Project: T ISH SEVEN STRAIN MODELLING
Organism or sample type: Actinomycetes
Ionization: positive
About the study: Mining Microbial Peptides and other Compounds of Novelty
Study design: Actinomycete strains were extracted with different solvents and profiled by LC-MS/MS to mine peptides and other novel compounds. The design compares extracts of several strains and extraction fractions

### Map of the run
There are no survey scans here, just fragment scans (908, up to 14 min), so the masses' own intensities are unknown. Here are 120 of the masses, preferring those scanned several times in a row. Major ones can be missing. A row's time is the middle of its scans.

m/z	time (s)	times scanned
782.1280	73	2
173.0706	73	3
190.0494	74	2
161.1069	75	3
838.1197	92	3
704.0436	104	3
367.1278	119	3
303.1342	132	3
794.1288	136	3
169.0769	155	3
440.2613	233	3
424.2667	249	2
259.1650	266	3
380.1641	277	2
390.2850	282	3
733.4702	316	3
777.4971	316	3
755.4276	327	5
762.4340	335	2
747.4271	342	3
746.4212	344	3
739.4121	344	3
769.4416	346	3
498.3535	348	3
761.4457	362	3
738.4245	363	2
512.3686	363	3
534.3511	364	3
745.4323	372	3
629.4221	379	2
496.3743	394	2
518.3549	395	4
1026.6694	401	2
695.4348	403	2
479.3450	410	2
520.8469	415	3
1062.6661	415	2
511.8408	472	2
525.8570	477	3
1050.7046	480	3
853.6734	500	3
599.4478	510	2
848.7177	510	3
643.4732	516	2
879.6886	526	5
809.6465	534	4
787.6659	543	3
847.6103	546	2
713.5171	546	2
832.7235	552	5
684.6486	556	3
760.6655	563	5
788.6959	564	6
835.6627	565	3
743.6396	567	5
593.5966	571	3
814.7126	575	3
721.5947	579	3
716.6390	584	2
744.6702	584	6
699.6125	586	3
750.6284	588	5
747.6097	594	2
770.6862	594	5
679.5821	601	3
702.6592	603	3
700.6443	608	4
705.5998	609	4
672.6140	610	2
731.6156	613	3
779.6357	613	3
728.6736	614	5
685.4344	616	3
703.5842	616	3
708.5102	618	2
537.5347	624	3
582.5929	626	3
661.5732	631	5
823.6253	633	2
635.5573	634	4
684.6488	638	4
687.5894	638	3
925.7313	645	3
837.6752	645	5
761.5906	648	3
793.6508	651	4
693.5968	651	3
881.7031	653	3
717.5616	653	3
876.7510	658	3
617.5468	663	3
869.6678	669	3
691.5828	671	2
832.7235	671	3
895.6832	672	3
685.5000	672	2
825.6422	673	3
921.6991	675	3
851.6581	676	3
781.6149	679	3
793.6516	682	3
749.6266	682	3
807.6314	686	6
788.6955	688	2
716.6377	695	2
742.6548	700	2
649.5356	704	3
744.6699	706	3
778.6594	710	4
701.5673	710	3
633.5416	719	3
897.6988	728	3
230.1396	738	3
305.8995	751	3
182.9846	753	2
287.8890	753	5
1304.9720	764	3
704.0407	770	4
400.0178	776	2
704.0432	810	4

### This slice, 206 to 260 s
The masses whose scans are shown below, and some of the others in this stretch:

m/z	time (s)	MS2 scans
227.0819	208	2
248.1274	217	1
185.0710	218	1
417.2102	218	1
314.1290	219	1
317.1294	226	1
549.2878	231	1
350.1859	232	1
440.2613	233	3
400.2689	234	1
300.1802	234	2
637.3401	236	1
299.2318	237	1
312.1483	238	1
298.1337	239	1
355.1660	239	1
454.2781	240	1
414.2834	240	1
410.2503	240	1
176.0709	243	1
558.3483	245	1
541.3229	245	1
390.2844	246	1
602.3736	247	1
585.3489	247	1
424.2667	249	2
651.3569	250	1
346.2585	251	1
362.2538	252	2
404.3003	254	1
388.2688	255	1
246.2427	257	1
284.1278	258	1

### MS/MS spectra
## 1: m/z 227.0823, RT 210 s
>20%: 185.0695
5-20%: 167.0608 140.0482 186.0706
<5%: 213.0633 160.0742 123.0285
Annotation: Likely formula C13H10N2O2 ([M+H]+, ion C13H11N2O2+). Estimated probability 0.96.
Peak formulas, by exact mass: m/z 185.0695 C11H9N2O+ (loss of C2H2O); m/z 167.0608 C11H7N2+ (loss of C2H4O2); m/z 140.0482 C10H6N+ (loss of C3H5NO2)
Ranked candidates for C13H10N2O2 [M+H]+: methyl 9H-pyrido[3,4-b]indole-3-carboxylate, COC(=O)c1cc2c(cn1)[nH]c1ccccc12 44%; COC(=O)c1nccc2c1[nH]c1ccccc12 12%; something else 44%

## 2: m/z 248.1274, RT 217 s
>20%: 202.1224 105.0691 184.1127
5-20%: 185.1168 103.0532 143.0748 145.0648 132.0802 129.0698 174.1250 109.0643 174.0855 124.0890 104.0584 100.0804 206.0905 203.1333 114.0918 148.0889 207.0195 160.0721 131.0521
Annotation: Likely formula C14H17NO3 ([M+H]+, ion C14H18NO3+). Estimated probability 0.86.
Peak formulas, by exact mass: m/z 202.1224 C13H16NO+ (loss of CH2O2); m/z 184.1127 C13H14N+ (loss of CH2O2 + H2O); m/z 145.0648 C10H9O+ (loss of C4H9NO2); m/z 132.0802 C9H10N+ (loss of C5H8O3); m/z 129.0698 C10H9+ (loss of C4H9NO3); m/z 114.0918 C6H12NO+ (loss of C8H6O2); m/z 109.0643 C7H9O+ (loss of C7H9NO2); m/z 105.0691 C8H9+ (loss of C6H9NO3); m/z 103.0532 C8H7+ (loss of C6H11NO3)
Ranked candidates for C14H17NO3 [M+H]+: CC(C)C(NC(=O)C1Cc2ccccc21)C(=O)O 27%; something else 73%

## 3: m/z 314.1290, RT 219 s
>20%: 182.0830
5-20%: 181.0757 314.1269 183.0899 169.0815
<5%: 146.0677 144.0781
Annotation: Ion formula probably C20H16N3O+. Estimated probability 0.58.
Peak formulas, by exact mass: m/z 314.1269 precursor; m/z 183.0899 C12H11N2+ (loss of C8H5NO); m/z 181.0757 C12H9N2+ (loss of C8H7NO)
Ranked candidates for C20H15N3O [M+H]+: 3-(9H-pyrido[3,4-b]indol-1-ylmethyl)-1,3-dihydroindol-2-one, O=C1Nc2ccccc2C1Cc1nccc2c1[nH]c1ccccc12 20%; something else 80%

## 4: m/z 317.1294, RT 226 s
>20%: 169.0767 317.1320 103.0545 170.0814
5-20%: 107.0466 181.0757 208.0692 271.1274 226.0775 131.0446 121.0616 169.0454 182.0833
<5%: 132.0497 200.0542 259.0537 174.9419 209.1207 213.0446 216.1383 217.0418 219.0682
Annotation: Ranked ion formulas (unconfirmed): C17H18FN2O3+, score 0.67. If right, neutral C17H17FN2O3, [M+H]+. Under C17H18FN2O3+: fragment formulas: 169.0454 C12H6F+, 131.0446 C4H7N2O3+, 121.0616 C3H9N2O3+.

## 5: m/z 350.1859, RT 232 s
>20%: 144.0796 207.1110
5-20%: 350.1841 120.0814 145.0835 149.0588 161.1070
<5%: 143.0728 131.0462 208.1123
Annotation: Likely formula C21H23N3O2 ([M+H]+, ion C21H24N3O2+). Estimated probability 0.76.
Peak formulas, by exact mass: m/z 350.1841 precursor; m/z 207.1110 C11H15N2O2+ (loss of C10H9N); m/z 161.1070 C10H13N2+ (loss of C11H11NO2); m/z 149.0588 C9H9O2+; m/z 144.0796 C10H10N+; m/z 120.0814 C8H10N+

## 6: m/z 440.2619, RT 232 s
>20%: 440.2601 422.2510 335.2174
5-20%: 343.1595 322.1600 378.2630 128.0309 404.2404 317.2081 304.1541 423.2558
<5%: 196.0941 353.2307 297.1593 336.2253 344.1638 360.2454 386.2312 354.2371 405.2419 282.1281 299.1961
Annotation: Losses from the precursor: H2O to 422.2510, 2 H2O to 404.2404, 3 H2O to 386.2312.

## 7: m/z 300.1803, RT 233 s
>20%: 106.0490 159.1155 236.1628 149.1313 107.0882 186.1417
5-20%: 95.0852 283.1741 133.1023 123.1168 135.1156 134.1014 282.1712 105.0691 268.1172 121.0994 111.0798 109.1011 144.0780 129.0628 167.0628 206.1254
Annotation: Ion formula C15H26NO5+; adduct and structure open. Estimated probability 0.99.
Peak formulas, by exact mass: m/z 282.1712 C15H24NO4+ (loss of H2O); m/z 236.1628 C14H22NO2+ (loss of CH2O2 + H2O); m/z 159.1155 C12H15+; m/z 149.1313 C11H17+ (loss of C4H9NO5); m/z 135.1156 C10H15+ (loss of C5H11NO5); m/z 123.1168 C9H15+ (loss of C6H11NO5); m/z 111.0798 C7H11O+ (loss of C8H15NO4); m/z 109.1011 C8H13+ (loss of C7H13NO5); m/z 106.0490 C3H8NO3+ (loss of C12H18O2); m/z 105.0691 C8H9+ (loss of C7H17NO5); m/z 95.0852 C7H11+

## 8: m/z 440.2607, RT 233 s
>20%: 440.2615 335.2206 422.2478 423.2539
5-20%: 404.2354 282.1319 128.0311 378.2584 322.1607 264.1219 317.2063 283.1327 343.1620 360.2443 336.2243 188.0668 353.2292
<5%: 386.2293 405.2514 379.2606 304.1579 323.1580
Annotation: Losses from the precursor: H2O to 422.2478, 3 H2O to 386.2293.

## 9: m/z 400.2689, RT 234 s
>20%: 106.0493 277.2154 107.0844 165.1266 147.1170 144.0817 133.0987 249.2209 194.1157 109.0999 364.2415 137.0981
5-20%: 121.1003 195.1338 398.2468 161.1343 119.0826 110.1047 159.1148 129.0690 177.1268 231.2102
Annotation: Ion formula C21H38NO6+; adduct and structure open. Estimated probability 0.90.
Peak formulas, by exact mass: m/z 277.2154 C18H29O2+ (loss of C3H9NO4); m/z 249.2209 C17H29O+ (loss of C4H9NO5); m/z 231.2102 C17H27+ (loss of C4H11NO6); m/z 194.1157 C11H16NO2+; m/z 177.1268 C12H17O+; m/z 165.1266 C11H17O+; m/z 147.1170 C11H15+; m/z 129.0690 C10H9+; m/z 121.1003 C9H13+; m/z 109.0999 C8H13+; m/z 107.0844 C8H11+

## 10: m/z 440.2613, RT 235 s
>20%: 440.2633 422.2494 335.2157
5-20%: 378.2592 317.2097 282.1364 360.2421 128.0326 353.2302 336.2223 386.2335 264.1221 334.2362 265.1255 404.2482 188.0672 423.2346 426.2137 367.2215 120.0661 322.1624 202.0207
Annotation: Losses from the precursor: NH3 to 423.2346, H2O to 422.2494.

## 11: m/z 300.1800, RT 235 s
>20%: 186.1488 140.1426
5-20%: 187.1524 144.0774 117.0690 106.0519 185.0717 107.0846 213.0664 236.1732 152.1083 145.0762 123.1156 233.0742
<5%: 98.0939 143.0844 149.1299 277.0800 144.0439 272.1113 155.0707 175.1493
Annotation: Ion formula probably C15H26NO5+. Estimated probability 0.87.
Peak formulas, by exact mass: m/z 186.1488 C10H20NO2+ (loss of C5H6O3); m/z 155.0707 C8H11O3+ (loss of C7H15NO2); m/z 144.0439 C9H6NO+; m/z 143.0844 C11H11+; m/z 140.1426 C9H18N+ (loss of C6H8O5); m/z 123.1156 C9H15+ (loss of C6H11NO5); m/z 117.0690 C9H9+; m/z 107.0846 C8H11+ (loss of C7H15NO5)

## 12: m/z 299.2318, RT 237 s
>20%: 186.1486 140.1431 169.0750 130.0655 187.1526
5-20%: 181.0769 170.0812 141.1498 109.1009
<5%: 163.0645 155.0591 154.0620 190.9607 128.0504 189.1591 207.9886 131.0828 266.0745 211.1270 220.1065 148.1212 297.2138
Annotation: Likely formula C16H30N2O3 ([M+H]+, ion C16H31N2O3+). Estimated probability 0.78.
Peak formulas, by exact mass: m/z 186.1486 C10H20NO2+ (loss of C6H11NO); m/z 140.1431 C9H18N+ (loss of C7H13NO3); m/z 130.0655 C9H8N+; m/z 128.0504 C9H6N+; m/z 109.1009 C8H13+ (loss of C8H18N2O3)

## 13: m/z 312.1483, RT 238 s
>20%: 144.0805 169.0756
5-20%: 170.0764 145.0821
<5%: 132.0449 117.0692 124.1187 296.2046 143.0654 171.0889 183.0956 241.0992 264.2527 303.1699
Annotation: Ion formula probably C21H18N3+. Estimated probability 0.60.
Peak formulas, by exact mass: m/z 169.0756 C11H9N2+ (loss of C10H9N); m/z 144.0805 C10H10N+ (loss of C11H8N2); m/z 117.0692 C9H9+ (loss of C12H9N3)
Ranked candidates for C21H17N3 [M+H]+: 1,2-dinaphthalen-1-ylguanidine, NC(=Nc1cccc2ccccc12)Nc1cccc2ccccc12 36%; something else 64%

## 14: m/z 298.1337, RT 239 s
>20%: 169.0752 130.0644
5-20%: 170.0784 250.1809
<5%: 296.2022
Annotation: Ion formula probably C20H16N3+. Estimated probability 0.60.
Peak formulas, by exact mass: m/z 169.0752 C11H9N2+ (loss of C9H7N); m/z 130.0644 C9H8N+ (loss of C11H8N2)

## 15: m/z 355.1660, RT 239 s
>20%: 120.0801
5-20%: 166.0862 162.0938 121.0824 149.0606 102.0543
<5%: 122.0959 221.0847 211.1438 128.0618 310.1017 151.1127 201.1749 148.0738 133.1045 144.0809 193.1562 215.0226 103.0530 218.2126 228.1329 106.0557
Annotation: Likely formula C20H22N2O4 ([M+H]+, ion C20H23N2O4+). Estimated probability 0.75.
Peak formulas, by exact mass: m/z 166.0862 C9H12NO2+ (loss of C11H11NO2); m/z 151.1127 C10H15O+; m/z 149.0606 C9H9O2+; m/z 122.0959 C8H12N+; m/z 120.0801 C8H10N+; m/z 102.0543 C4H8NO2+
Ranked candidates for C20H22N2O4 [M+H]+: CC(=O)NC(Cc1ccccc1)C(=O)NC(Cc1ccccc1)C(=O)O 38%; O=C(Cc1ccccc1)NCCC(=O)NC(Cc1ccccc1)C(=O)O 5%; something else 57%

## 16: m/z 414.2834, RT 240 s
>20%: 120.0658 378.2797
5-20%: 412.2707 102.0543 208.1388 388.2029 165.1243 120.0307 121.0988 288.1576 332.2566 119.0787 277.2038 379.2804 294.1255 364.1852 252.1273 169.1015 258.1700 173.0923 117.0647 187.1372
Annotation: Ion formula probably C22H40NO6+.

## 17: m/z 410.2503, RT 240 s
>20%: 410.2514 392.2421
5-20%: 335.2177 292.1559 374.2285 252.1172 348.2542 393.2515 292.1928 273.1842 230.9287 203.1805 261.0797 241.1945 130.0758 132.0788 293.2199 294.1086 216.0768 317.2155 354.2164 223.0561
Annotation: Losses from the precursor: 2 H2O to 374.2285, C2H5NO2 to 335.2177.

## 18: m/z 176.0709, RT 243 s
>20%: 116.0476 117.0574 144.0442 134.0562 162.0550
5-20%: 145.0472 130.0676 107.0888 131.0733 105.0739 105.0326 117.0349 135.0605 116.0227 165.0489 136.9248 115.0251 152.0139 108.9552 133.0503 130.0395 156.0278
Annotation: Ion formula probably C10H10NO2+. This ion alone may not settle the call. Estimated probability 0.70.
Peak formulas, by exact mass: m/z 162.0550 C9H8NO2+ (loss of CH2); m/z 144.0442 C9H6NO+ (loss of CH4O); m/z 105.0326 C7H5O+ (loss of C3H5NO)

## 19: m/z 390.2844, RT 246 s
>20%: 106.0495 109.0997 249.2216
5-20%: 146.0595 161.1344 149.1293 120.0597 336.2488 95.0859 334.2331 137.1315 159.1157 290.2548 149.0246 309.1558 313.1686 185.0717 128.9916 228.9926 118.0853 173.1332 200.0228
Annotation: Ion formula probably C20H40NO6+. Estimated probability 0.61.
Peak formulas, by exact mass: m/z 249.2216 C17H29O+; m/z 173.1332 C13H17+; m/z 159.1157 C12H15+; m/z 137.1315 C10H17+; m/z 109.0997 C8H13+; m/z 95.0859 C7H11+

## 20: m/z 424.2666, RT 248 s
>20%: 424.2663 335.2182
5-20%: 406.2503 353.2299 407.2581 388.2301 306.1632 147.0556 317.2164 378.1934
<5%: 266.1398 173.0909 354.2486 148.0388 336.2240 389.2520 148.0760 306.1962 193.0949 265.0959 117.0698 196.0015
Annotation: Small ions: 117.0698 C9H9+.

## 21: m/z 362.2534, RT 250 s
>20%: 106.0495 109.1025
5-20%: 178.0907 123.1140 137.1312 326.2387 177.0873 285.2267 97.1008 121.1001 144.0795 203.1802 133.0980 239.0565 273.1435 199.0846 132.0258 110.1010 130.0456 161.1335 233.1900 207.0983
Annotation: Ion formula probably C18H36NO6+. Estimated probability 0.58.
Peak formulas, by exact mass: m/z 233.1900 C16H25O+; m/z 203.1802 C15H23+; m/z 137.1312 C10H17+; m/z 121.1001 C9H13+; m/z 97.1008 C7H13+

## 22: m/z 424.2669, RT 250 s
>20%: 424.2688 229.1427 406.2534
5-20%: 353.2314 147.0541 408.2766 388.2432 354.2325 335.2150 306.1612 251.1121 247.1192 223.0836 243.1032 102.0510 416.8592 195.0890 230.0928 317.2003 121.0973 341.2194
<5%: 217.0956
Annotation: Losses from the precursor: H2O to 406.2534, 2 H2O to 388.2432.

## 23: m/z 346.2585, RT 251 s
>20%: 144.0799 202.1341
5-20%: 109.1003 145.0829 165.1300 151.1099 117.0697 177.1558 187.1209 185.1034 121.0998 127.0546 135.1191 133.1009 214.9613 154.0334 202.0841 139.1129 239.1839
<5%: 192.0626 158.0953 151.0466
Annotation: Ion formula probably C18H36NO5+. This spectrum alone may not be enough to confirm it. Estimated probability 0.56.
Peak formulas, by exact mass: m/z 158.0953 C11H12N+; m/z 133.1009 C10H13+; m/z 127.0546 C10H7+; m/z 121.0998 C9H13+; m/z 117.0697 C9H9+; m/z 109.1003 C8H13+

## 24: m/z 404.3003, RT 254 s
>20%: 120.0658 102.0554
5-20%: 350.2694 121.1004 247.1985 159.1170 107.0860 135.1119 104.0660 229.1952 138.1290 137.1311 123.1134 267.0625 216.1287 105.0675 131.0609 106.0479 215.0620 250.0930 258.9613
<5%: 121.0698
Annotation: Ion formula probably C21H42NO6+. Estimated probability 0.84.
Peak formulas, by exact mass: m/z 350.2694 C21H36NO3+ (loss of 3 H2O); m/z 159.1170 C12H15+; m/z 137.1311 C10H17+; m/z 121.1004 C9H13+; m/z 120.0658 C4H10NO3+; m/z 107.0860 C8H11+; m/z 102.0554 C4H8NO2+

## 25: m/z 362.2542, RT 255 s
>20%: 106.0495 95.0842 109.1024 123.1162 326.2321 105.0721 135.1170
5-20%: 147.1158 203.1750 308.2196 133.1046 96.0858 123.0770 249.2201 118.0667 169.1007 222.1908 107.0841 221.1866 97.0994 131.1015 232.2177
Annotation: Losses from the precursor: 2 H2O to 326.2321. Small ions: 169.1007 C13H13+, 135.1170 C10H15+, 123.1162 C9H15+, 106.0495 C3H8NO3+.

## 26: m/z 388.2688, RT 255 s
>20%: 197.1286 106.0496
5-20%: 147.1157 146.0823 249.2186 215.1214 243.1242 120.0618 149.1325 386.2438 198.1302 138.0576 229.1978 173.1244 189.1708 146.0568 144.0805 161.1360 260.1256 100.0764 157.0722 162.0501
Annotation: Small ions: 149.1325 C11H17+, 144.0805 C10H10N+, 106.0496 C3H8NO3+, 100.0764 C5H10NO+.

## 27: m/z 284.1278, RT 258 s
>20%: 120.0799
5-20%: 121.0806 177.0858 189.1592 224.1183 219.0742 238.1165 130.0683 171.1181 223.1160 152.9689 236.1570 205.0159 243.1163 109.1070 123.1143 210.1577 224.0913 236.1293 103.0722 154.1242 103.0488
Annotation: Tentatively O=C(Cc1ccccc1)NC(Cc1ccccc1)C(=O)O or a related isomer (C17H17NO3, [M+H]+). Estimated probability 0.61.
Peak formulas, by exact mass: m/z 120.0799 C8H10N+ (loss of C9H8O3)
Ranked candidates for C17H17NO3 [M+H]+: O=C(Cc1ccccc1)NC(Cc1ccccc1)C(=O)O 43%; something else 57%

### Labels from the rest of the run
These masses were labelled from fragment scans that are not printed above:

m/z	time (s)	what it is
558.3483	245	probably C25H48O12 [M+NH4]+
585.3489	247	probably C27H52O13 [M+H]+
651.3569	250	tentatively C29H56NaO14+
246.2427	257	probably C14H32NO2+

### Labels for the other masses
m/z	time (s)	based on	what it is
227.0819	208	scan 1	probably C13H10N2O2 [M+H]+
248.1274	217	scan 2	probably C14H17NO3 [M+H]+
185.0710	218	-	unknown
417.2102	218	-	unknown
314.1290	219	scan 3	tentatively C20H16N3O+
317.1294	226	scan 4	unknown
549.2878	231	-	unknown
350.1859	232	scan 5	probably C21H23N3O2 [M+H]+
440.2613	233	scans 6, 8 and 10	unknown
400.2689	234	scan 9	C21H38NO6+
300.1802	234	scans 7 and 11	C15H26NO5+
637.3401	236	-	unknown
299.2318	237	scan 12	probably C16H30N2O3 [M+H]+
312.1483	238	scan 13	tentatively C21H18N3+
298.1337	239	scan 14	tentatively C20H16N3+
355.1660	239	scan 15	probably C20H22N2O4 [M+H]+
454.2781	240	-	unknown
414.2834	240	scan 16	tentatively C22H40NO6+
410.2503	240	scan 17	unknown
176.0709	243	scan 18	tentatively C10H10NO2+
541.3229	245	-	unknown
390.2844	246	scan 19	tentatively C20H40NO6+
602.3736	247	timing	probably [M+NH4]+ of the molecule that gives 585.3489 (C27H52O13)
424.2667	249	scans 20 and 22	unknown
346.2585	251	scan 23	tentatively C18H36NO5+
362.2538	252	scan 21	tentatively C18H36NO6+
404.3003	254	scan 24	tentatively C21H42NO6+
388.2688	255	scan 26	unknown
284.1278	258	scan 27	tentatively O=C(Cc1ccccc1)NC(Cc1ccccc1)C(=O)O or an isomer, C17H17NO3 [M+H]+

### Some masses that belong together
- At 247 s, 2 masses probably come from one molecule, C27H52O13: 585.3489 [M+H]+ and 602.3736 [M+NH4]+.